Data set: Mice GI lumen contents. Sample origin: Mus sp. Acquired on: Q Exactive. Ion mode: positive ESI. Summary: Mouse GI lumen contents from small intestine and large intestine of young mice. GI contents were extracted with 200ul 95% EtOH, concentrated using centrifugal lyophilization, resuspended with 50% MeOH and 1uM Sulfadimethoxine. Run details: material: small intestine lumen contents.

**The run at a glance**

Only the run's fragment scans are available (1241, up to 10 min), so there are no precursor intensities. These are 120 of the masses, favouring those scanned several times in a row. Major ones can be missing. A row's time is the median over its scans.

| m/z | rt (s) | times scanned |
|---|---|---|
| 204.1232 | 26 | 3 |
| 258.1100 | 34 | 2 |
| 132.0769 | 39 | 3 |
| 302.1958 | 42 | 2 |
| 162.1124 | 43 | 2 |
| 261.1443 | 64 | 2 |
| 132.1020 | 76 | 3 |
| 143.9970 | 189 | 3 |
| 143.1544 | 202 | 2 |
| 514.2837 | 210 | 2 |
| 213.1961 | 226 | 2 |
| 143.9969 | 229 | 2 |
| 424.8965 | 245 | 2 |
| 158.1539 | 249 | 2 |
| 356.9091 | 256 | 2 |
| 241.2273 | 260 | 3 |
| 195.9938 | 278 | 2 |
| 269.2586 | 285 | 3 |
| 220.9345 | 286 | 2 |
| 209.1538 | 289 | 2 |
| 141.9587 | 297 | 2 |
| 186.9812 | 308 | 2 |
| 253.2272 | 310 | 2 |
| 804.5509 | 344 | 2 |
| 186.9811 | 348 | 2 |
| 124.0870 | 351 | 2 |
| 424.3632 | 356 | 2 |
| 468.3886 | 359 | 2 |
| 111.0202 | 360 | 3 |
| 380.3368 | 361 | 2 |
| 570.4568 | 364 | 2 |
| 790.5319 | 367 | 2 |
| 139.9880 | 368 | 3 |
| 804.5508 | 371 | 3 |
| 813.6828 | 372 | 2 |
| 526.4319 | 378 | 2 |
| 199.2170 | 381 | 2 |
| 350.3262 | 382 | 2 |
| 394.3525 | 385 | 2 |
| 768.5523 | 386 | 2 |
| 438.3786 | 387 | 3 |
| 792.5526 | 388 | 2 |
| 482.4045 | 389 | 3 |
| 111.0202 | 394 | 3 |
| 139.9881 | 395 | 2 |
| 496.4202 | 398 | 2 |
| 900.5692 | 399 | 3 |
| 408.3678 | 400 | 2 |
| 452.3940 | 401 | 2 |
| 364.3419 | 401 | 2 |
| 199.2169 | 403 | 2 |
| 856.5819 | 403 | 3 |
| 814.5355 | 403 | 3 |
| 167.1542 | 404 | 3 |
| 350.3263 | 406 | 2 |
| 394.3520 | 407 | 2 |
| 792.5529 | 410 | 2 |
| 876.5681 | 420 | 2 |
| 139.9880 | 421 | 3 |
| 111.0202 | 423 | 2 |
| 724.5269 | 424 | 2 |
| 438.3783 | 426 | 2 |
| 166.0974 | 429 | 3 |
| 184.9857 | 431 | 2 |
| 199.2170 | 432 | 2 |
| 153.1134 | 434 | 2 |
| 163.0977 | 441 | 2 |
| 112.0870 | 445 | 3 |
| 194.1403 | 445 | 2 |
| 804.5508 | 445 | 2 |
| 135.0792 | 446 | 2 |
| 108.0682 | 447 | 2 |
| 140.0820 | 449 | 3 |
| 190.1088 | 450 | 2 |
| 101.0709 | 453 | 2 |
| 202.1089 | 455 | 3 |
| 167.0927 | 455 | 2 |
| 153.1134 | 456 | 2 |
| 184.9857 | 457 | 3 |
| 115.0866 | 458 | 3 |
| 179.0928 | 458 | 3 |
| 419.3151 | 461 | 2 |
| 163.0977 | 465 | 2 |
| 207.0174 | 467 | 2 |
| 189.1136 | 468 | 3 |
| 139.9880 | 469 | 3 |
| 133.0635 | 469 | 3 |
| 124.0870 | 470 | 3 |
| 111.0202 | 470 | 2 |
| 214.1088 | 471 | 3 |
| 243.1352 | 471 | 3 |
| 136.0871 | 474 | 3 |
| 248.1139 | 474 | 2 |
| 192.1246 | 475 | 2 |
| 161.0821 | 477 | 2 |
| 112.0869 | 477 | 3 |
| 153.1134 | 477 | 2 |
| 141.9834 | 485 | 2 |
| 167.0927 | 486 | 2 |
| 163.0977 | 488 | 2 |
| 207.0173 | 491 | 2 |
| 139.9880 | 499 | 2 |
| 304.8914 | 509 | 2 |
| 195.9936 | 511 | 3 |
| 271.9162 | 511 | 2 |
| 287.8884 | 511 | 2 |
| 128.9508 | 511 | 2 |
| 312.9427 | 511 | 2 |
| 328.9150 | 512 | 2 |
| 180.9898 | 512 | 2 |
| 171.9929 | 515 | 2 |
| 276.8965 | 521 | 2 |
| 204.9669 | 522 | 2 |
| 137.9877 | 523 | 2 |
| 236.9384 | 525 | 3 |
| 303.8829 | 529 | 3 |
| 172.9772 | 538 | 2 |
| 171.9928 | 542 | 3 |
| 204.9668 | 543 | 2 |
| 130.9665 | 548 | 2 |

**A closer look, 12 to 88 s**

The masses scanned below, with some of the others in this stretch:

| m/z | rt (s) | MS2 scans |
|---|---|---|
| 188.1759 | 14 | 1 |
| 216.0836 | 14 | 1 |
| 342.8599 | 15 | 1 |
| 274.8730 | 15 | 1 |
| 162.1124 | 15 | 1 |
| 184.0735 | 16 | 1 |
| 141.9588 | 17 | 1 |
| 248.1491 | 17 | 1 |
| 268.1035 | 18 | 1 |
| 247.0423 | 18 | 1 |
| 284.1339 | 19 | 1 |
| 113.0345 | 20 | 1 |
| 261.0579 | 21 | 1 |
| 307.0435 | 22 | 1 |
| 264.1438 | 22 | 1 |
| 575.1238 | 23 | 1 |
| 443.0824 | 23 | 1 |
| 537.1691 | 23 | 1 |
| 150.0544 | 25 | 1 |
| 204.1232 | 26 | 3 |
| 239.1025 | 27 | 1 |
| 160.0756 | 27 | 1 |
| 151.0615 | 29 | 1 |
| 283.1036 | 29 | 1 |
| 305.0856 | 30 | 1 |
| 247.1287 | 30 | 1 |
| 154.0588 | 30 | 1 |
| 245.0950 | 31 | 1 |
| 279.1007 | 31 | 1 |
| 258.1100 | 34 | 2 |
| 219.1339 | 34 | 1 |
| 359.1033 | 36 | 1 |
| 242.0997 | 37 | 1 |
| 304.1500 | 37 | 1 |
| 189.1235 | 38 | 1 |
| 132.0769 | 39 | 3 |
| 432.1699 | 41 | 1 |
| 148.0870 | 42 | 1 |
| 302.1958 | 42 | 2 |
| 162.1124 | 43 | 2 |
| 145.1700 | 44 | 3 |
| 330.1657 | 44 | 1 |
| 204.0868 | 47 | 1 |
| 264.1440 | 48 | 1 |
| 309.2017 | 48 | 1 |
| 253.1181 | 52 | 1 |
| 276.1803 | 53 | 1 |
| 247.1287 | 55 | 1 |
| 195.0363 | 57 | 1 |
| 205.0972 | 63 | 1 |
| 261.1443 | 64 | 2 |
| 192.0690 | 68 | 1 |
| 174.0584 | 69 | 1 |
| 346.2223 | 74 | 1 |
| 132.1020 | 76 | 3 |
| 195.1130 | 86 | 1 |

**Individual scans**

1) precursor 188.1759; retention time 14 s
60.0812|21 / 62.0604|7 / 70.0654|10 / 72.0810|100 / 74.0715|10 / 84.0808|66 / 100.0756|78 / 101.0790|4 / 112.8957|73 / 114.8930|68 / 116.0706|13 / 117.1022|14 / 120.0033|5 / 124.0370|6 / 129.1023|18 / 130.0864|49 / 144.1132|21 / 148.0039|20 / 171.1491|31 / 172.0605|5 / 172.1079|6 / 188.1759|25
Likely formula C9H21N3O ([M+H]+, ion C9H22N3O+). A better scan would help confirm this.
Peak assignments:
188.1759: C9H22N3O+ precursor
171.1491: C9H19N2O+ (NH3 lost)
144.1132: C6H14N3O+ (C3H8 lost)
129.1023: C6H13N2O+ (C3H9N lost)
117.1022: C5H13N2O+ (C4H9N lost)
100.0756: C5H10NO+ (C4H12N2 lost)
84.0808: C5H10N+
72.0810: C4H10N+
70.0654: C4H8N+
62.0604: C2H8NO+
60.0812: C3H10N+
Possible structures for C9H21N3O [M+H]+ (probability):
N1-Acetylspermidine, CC(=O)NCCCNCCCCN 0.32
N8-Acetylspermidine, CC(=O)NCCCCNCCCN 0.04
something else 0.64

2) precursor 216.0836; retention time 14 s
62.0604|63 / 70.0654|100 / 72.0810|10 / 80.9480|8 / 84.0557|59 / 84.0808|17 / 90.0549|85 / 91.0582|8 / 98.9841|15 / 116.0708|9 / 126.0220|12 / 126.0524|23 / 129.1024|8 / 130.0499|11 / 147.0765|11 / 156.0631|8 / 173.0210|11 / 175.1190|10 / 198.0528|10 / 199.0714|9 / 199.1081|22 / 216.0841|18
Likely formula C7H15NO5 ([M+Na]+, ion C7H15NNaO5+). This ion alone may not settle the call.
Peak assignments:
216.0841: C7H15NNaO5+ precursor
156.0631: C5H11NNaO3+ (C2H4O2 lost)
130.0499: C5H8NO3+
126.0524: C4H9NNaO2+ (C3H6O3 lost)
116.0708: C5H10NO2+
90.0549: C3H8NO2+
84.0808: C5H10N+
72.0810: C4H10N+
70.0654: C4H8N+
62.0604: C2H8NO+

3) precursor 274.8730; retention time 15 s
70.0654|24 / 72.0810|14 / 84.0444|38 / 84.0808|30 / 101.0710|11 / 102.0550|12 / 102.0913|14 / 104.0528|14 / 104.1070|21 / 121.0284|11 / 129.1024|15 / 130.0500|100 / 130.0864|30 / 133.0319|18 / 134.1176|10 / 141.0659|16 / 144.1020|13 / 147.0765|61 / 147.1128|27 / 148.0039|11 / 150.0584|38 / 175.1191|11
Fragments with one fitting formula: 72.0810 C4H10N+, 70.0654 C4H8N+.

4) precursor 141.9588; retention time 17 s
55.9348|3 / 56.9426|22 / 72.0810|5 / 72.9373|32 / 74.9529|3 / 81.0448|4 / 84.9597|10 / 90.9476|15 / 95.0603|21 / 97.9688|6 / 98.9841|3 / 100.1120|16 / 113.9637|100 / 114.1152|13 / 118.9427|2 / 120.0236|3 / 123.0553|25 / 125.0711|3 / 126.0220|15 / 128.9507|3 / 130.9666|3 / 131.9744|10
Probably not a sample metabolite as such: iron adduct ion, FeC3H4NO2+.

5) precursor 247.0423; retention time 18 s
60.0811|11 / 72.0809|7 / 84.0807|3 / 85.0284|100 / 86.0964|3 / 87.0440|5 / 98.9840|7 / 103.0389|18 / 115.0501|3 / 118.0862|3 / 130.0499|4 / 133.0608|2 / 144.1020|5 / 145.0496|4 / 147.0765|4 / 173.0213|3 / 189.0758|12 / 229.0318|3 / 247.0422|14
Ion formula probably C7H12NaO8+. The call may need more than this one scan.
Peak assignments:
247.0422: C7H12NaO8+ precursor
145.0496: C6H9O4+
103.0389: C4H7O3+
87.0440: C4H7O2+
85.0284: C4H5O2+
Possible structures for C7H12O8 [M+Na]+ (probability):
2,3-dihydroxy-3-(3,4,5-trihydroxyoxolan-2-yl)propanoic acid, O=C(O)C(O)C(O)C1OC(O)C(O)C1O 0.05
O=C(O)C1OC(O)(CO)C(O)C(O)C1O 0.03
3,4,5,6,7-pentahydroxy-2-oxoheptanoic acid, O=C(O)C(=O)C(O)C(O)C(O)C(O)CO 0.03
something else 0.89

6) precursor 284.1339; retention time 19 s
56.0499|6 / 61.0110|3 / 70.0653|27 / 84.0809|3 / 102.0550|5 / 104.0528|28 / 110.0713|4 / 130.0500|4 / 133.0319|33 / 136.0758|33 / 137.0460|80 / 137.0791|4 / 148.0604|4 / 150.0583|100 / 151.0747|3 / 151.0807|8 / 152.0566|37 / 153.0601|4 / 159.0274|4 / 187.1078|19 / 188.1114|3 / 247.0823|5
Fragments with one fitting formula: 137.0460 C5H5N4O+, 70.0653 C4H8N+, 56.0499 C3H6N+.

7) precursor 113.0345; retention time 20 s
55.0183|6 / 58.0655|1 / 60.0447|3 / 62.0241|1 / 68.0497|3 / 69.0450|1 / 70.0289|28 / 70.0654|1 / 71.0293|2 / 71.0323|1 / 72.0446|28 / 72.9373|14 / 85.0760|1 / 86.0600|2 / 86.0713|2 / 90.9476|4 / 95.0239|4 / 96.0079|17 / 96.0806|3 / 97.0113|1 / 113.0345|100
[M+H]+ of C4H4N2O2, probably Uracil, O=c1cc[nH]c(=O)[nH]1.
Peak assignments:
113.0345: C4H5N2O2+ precursor
96.0079: C4H2NO2+ (NH3 lost)
95.0239: C4H3N2O+ (H2O lost)
70.0289: C3H4NO+ (HNCO lost)
55.0183: C3H3O+ (CH2N2O lost)
Possible structures for C4H4N2O2 [M+H]+ (probability):
Uracil, O=c1cc[nH]c(=O)[nH]1 0.73
something else 0.27

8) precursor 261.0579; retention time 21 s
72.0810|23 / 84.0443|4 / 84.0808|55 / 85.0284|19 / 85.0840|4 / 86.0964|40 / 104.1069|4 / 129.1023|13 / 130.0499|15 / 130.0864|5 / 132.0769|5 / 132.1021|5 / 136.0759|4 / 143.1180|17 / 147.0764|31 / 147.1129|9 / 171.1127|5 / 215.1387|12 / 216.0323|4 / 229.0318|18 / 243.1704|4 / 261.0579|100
Precursor loses CH4O to 229.0318. Fragments with one fitting formula: 130.0499 C5H8NO3+, 85.0284 C4H5O2+, 84.0443 C4H6NO+.

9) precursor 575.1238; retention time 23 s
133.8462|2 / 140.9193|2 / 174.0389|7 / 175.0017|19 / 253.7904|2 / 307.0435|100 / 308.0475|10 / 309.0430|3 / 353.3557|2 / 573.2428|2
Ion formula probably C20H24KN8O10+. This ion alone may not settle the call.

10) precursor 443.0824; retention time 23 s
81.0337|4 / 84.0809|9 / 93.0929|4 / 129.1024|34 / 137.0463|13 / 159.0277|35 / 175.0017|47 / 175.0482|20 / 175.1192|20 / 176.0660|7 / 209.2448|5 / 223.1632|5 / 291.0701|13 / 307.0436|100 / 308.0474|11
Fragments with one fitting formula: 129.1024 C6H13N2O+, 84.0809 C5H10N+.

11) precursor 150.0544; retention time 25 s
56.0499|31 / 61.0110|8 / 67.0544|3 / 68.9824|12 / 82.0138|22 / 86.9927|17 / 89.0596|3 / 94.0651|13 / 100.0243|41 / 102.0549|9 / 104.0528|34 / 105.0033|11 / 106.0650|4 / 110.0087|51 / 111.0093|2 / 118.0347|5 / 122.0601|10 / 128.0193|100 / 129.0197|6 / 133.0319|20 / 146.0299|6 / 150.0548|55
Precursor loses CO to 122.0601. Fragments with one fitting formula: 122.0601 C7H8NO+, 102.0549 C4H8NO2+, 94.0651 C6H8N+, 56.0499 C3H6N+.

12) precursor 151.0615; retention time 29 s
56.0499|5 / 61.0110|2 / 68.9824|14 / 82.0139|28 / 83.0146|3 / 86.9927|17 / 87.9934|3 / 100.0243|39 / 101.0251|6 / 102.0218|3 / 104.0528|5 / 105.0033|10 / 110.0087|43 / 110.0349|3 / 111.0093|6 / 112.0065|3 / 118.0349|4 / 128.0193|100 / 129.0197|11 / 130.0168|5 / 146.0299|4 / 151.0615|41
The ion is C5H12NO2S+. What was isolated is the M+1 isotope of that ion.

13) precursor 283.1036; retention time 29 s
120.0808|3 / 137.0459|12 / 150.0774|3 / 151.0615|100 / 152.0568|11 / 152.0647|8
Likely formula C11H14N4O5 ([M+H]+, ion C11H15N4O5+).
Peak assignments:
151.0615: C6H7N4O+
137.0459: C5H5N4O+
Possible structures for C11H14N4O5 [M+H]+ (probability):
6-O-methylinosine, COc1ncnc2c1ncn2C1OC(CO)C(O)C1O 0.07
1-Methylinosine, Cn1cnc2c(ncn2C2OC(CO)C(O)C2O)c1=O 0.06
something else 0.87

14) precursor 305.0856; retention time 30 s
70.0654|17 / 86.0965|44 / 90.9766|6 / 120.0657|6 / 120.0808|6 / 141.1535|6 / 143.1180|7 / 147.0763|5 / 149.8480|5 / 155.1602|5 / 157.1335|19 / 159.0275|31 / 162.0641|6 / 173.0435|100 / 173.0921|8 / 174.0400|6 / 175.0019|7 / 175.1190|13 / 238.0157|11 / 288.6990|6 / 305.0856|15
Elutes with scan 13, and together they fit one molecule, C11H14N4O5, as [M+H]+ there and [M+Na]+ here. The ion is then C11H14N4NaO5+.
Peak assignments:
305.0856: C11H14N4NaO5+ precursor
174.0400: C6H8NO5+
173.0921: C7H13N2O3+
173.0435: C6H6N4NaO+
162.0641: C6H9N3NaO+
159.0275: C5H4N4NaO+
147.0763: C5H11N2O3+
120.0808: C8H10N+
120.0657: C4H10NO3+
86.0965: C5H12N+
70.0654: C4H8N+
Possible structures for C11H14N4O5 [M+Na]+ (probability):
1-Methylinosine, Cn1cnc2c(ncn2C2OC(CO)C(O)C2O)c1=O 0.11
6-O-methylinosine, COc1ncnc2c1ncn2C1OC(CO)C(O)C1O 0.05
something else 0.84

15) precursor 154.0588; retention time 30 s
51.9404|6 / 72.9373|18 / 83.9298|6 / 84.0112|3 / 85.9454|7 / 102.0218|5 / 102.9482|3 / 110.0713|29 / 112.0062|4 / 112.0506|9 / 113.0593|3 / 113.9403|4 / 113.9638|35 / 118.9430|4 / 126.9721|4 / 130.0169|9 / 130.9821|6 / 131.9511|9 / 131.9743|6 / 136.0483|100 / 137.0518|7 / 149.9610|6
[M+Na]+ of C4H9N3O2, probably Creatine, CN(CC(=O)O)C(=N)N. Likely class: Carboxylic acids and derivatives. This ion alone may not settle the call.
Peak assignments:
136.0483: C4H7N3NaO+ (H2O lost)
112.0506: C4H6N3O+

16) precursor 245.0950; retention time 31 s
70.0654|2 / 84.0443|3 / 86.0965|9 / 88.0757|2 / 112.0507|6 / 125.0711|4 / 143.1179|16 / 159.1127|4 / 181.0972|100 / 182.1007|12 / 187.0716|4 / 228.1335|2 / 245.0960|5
Tentatively Cyclo(L-Pro-OMet), C[S+]([O-])CCC1NC(=O)C2CCCN2C1=O or a related isomer (C10H16N2O3S, [M+H]+). Likely class: Carboxylic acids and derivatives.
Peak assignments:
245.0960: C10H17N2O3S+ precursor
181.0972: C9H13N2O2+ (CH4OS lost)
143.1179: C7H15N2O+
125.0711: C6H9N2O+
86.0965: C5H12N+

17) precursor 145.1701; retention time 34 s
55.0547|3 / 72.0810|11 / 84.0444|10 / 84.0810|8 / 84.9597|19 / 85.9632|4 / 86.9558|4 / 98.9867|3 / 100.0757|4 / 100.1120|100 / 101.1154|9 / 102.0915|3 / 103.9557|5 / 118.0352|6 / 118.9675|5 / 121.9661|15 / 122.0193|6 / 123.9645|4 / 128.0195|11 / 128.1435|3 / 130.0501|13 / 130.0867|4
Likely formula C8H20N2 ([M+H]+, ion C8H21N2+). Likely class: Organonitrogen compounds. A better scan would help confirm this.
Peak assignments:
100.1120: C6H14N+ (C2H7N lost)
72.0810: C4H10N+ (C4H11N lost)

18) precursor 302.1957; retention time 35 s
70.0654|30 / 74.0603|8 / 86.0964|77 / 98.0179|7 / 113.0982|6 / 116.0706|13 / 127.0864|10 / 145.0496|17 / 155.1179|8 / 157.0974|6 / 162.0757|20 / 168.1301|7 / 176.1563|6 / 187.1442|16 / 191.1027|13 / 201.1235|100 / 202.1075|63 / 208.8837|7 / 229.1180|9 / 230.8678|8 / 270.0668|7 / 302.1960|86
The ion is C15H28NO5+. A better scan would help confirm this.
Peak assignments:
302.1960: C15H28NO5+ precursor
202.1075: C9H16NO4+
162.0757: C6H12NO4+
145.0496: C6H9O4+
116.0706: C5H10NO2+
86.0964: C5H12N+
74.0603: C3H8NO+
70.0654: C4H8N+

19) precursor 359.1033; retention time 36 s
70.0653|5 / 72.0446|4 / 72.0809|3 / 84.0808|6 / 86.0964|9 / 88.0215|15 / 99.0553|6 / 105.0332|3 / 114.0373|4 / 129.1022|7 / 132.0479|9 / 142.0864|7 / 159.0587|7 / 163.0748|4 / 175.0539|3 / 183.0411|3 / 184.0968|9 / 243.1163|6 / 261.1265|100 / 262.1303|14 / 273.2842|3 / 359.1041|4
[M+H]+ of C11H23N2O7PS, probably Phosphopantetheine, CC(C)(COP(=O)(O)O)C(O)C(=O)NCCC(=O)NCCS.
Peak assignments:
359.1041: C11H24N2O7PS+ precursor
261.1265: C11H21N2O3S+ (piece *CC(C)(C)C(O)C(=O)NCCC(=O)NCCS)
184.0968: C9H14NO3+
159.0587: C6H11N2OS+
142.0864: C7H12NO2+
132.0479: C5H10NOS+ (piece *CCC(=O)NCCS)
129.1022: C6H13N2O+
114.0373: C5H8NS+
99.0553: C4H7N2O+
88.0215: C3H6NS+
86.0964: C5H12N+
84.0808: C5H10N+
70.0653: C4H8N+
Possible structures for C11H23N2O7PS [M+H]+ (probability):
Phosphopantetheine, CC(C)(COP(=O)(O)O)C(O)C(=O)NCCC(=O)NCCS 0.77
something else 0.23

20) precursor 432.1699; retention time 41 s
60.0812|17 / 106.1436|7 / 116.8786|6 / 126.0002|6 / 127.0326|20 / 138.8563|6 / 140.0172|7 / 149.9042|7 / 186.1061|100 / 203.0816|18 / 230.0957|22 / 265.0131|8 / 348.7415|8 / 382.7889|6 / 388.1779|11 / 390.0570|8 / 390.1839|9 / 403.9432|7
Fragments with one fitting formula: 60.0812 C3H10N+.

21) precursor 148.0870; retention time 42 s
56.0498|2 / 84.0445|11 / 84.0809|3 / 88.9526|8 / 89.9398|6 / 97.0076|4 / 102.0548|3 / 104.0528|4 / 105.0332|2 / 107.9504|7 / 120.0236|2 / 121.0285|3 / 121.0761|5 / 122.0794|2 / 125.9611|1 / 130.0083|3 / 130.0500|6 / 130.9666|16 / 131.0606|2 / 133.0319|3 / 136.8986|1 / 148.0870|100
Precursor loses NH3 to 131.0606, HCN to 121.0761. Fragments with one fitting formula: 131.0606 C8H7N2+, 121.0761 C7H9N2+, 84.0809 C5H10N+.

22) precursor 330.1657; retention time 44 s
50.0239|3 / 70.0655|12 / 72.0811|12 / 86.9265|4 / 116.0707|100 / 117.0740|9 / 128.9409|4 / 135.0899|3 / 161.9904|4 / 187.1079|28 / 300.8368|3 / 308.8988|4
Tentatively Asp-Val-Pro, CC(C)C(NC(=O)C(N)CC(=O)O)C(=O)N1CCCC1C(=O)O or a related isomer (C14H23N3O6, [M+H]+). Likely class: Carboxylic acids and derivatives.
Peak assignments:
187.1079: C8H15N2O3+
116.0707: C5H10NO2+
72.0811: C4H10N+
70.0655: C4H8N+

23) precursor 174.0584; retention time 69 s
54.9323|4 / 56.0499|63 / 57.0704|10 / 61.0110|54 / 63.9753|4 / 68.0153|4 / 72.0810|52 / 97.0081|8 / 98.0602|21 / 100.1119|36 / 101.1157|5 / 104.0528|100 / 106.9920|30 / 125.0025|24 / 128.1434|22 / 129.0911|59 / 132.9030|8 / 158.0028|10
[M+H-H2O]+ of C7H13NO3S, probably N-acetyl-dl-methionine, CSCCC(NC(C)=O)C(=O)O. Likely class: Carboxylic acids and derivatives.
Peak assignments:
104.0528: C4H10NS+ (C3H2O2 lost)
98.0602: C5H8NO+ (C2H4OS lost)
72.0810: C4H10N+
61.0110: C2H5S+
57.0704: C4H9+
56.0499: C3H6N+
Possible structures for C7H13NO3S [M+H-H2O]+ (probability):
N-acetyl-dl-methionine, CSCCC(NC(C)=O)C(=O)O 0.72
something else 0.28

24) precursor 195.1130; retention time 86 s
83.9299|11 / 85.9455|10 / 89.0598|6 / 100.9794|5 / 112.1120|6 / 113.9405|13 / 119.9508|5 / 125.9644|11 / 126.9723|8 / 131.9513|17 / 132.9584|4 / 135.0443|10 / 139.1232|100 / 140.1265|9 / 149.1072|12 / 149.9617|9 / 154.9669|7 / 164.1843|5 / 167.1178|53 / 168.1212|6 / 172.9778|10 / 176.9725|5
Tentatively O=C1C2CCCN2C(=O)C2CCCN12 or a related isomer (C10H14N2O2, [M+H]+).
Peak assignments:
167.1178: C9H15N2O+ (CO lost)
149.1072: C9H13N2+ (CH2O2 lost)
139.1232: C8H15N2+ (C2O2 lost)
135.0443: C8H7O2+ (C2H8N2 lost)
112.1120: C7H14N+ (C3HNO2 lost)

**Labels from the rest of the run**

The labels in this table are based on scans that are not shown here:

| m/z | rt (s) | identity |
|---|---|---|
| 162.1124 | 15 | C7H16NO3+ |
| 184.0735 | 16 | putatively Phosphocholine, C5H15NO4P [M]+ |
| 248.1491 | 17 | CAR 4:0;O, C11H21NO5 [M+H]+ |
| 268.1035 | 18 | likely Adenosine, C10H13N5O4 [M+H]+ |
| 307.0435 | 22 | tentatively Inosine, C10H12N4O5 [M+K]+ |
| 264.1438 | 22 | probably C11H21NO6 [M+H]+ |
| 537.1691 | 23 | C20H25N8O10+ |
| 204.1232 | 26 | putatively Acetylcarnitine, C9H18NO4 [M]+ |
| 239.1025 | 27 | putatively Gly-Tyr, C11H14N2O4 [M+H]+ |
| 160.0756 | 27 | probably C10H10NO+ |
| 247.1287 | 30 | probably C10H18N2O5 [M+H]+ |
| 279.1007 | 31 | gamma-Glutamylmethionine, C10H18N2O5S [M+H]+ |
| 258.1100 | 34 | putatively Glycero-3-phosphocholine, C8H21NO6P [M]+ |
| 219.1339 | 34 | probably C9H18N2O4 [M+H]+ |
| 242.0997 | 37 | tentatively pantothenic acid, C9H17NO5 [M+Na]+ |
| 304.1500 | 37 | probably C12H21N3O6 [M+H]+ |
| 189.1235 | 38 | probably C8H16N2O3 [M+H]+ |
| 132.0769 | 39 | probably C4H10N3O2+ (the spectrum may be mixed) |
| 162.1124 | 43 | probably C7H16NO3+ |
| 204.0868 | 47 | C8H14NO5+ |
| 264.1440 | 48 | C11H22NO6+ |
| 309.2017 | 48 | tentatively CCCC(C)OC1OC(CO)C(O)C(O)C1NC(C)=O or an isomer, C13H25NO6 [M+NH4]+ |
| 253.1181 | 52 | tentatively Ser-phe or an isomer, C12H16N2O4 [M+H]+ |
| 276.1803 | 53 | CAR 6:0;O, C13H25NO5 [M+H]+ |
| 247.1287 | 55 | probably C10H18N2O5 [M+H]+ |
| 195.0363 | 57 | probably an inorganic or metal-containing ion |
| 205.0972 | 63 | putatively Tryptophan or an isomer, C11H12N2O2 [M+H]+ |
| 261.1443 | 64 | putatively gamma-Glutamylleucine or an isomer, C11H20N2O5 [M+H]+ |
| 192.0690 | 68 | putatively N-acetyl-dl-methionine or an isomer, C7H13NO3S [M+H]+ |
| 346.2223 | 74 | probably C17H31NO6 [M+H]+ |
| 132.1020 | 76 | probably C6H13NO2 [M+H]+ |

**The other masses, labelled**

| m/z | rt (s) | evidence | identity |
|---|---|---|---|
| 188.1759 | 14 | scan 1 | probably C9H21N3O [M+H]+ |
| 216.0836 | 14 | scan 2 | probably C7H15NO5 [M+Na]+ |
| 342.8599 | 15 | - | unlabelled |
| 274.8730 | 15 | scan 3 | unlabelled |
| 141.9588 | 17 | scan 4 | probably an iron adduct ion |
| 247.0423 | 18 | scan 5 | tentatively C7H12NaO8+ |
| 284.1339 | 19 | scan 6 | unlabelled |
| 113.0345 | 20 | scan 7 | likely Uracil, C4H4N2O2 [M+H]+ |
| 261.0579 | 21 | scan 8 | unlabelled |
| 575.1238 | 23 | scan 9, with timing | probably [2M+K]+ of the molecule that gives 307.0435 (tentatively Inosine) |
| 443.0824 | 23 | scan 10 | unlabelled |
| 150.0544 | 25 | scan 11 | unlabelled |
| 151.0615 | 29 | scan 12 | perhaps an isotope peak of C5H12NO2S+ |
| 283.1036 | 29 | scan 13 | probably C11H14N4O5 [M+H]+ |
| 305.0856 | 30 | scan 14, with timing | probably [M+Na]+ of the molecule that gives 283.1036 (C11H14N4O5) |
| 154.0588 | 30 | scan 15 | likely Creatine, C4H9N3O2 [M+Na]+ |
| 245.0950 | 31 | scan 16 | tentatively Cyclo(L-Pro-OMet) or an isomer, C10H16N2O3S [M+H]+ |
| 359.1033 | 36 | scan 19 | likely Phosphopantetheine, C11H23N2O7PS [M+H]+ |
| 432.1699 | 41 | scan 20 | unlabelled |
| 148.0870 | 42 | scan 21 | unlabelled |
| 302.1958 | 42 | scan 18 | probably C15H28NO5+ |
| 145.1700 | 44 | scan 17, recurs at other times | probably C8H20N2 [M+H]+ (perhaps background, or a peak's tail) |
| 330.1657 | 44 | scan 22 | tentatively Asp-Val-Pro or an isomer, C14H23N3O6 [M+H]+ |
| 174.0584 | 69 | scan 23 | likely N-acetyl-dl-methionine, C7H13NO3S [M+H-H2O]+ |
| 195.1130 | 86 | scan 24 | tentatively O=C1C2CCCN2C(=O)C2CCCN12 or an isomer, C10H14N2O2 [M+H]+ |

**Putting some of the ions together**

- At 22 s, 2 masses probably come from one molecule, tentatively Inosine (C10H12N4O5): 307.0435 [M+K]+ and 575.1238 [2M+K]+.
- At 29 s, 2 masses probably come from one molecule, C11H14N4O5: 283.1036 [M+H]+ and 305.0856 [M+Na]+.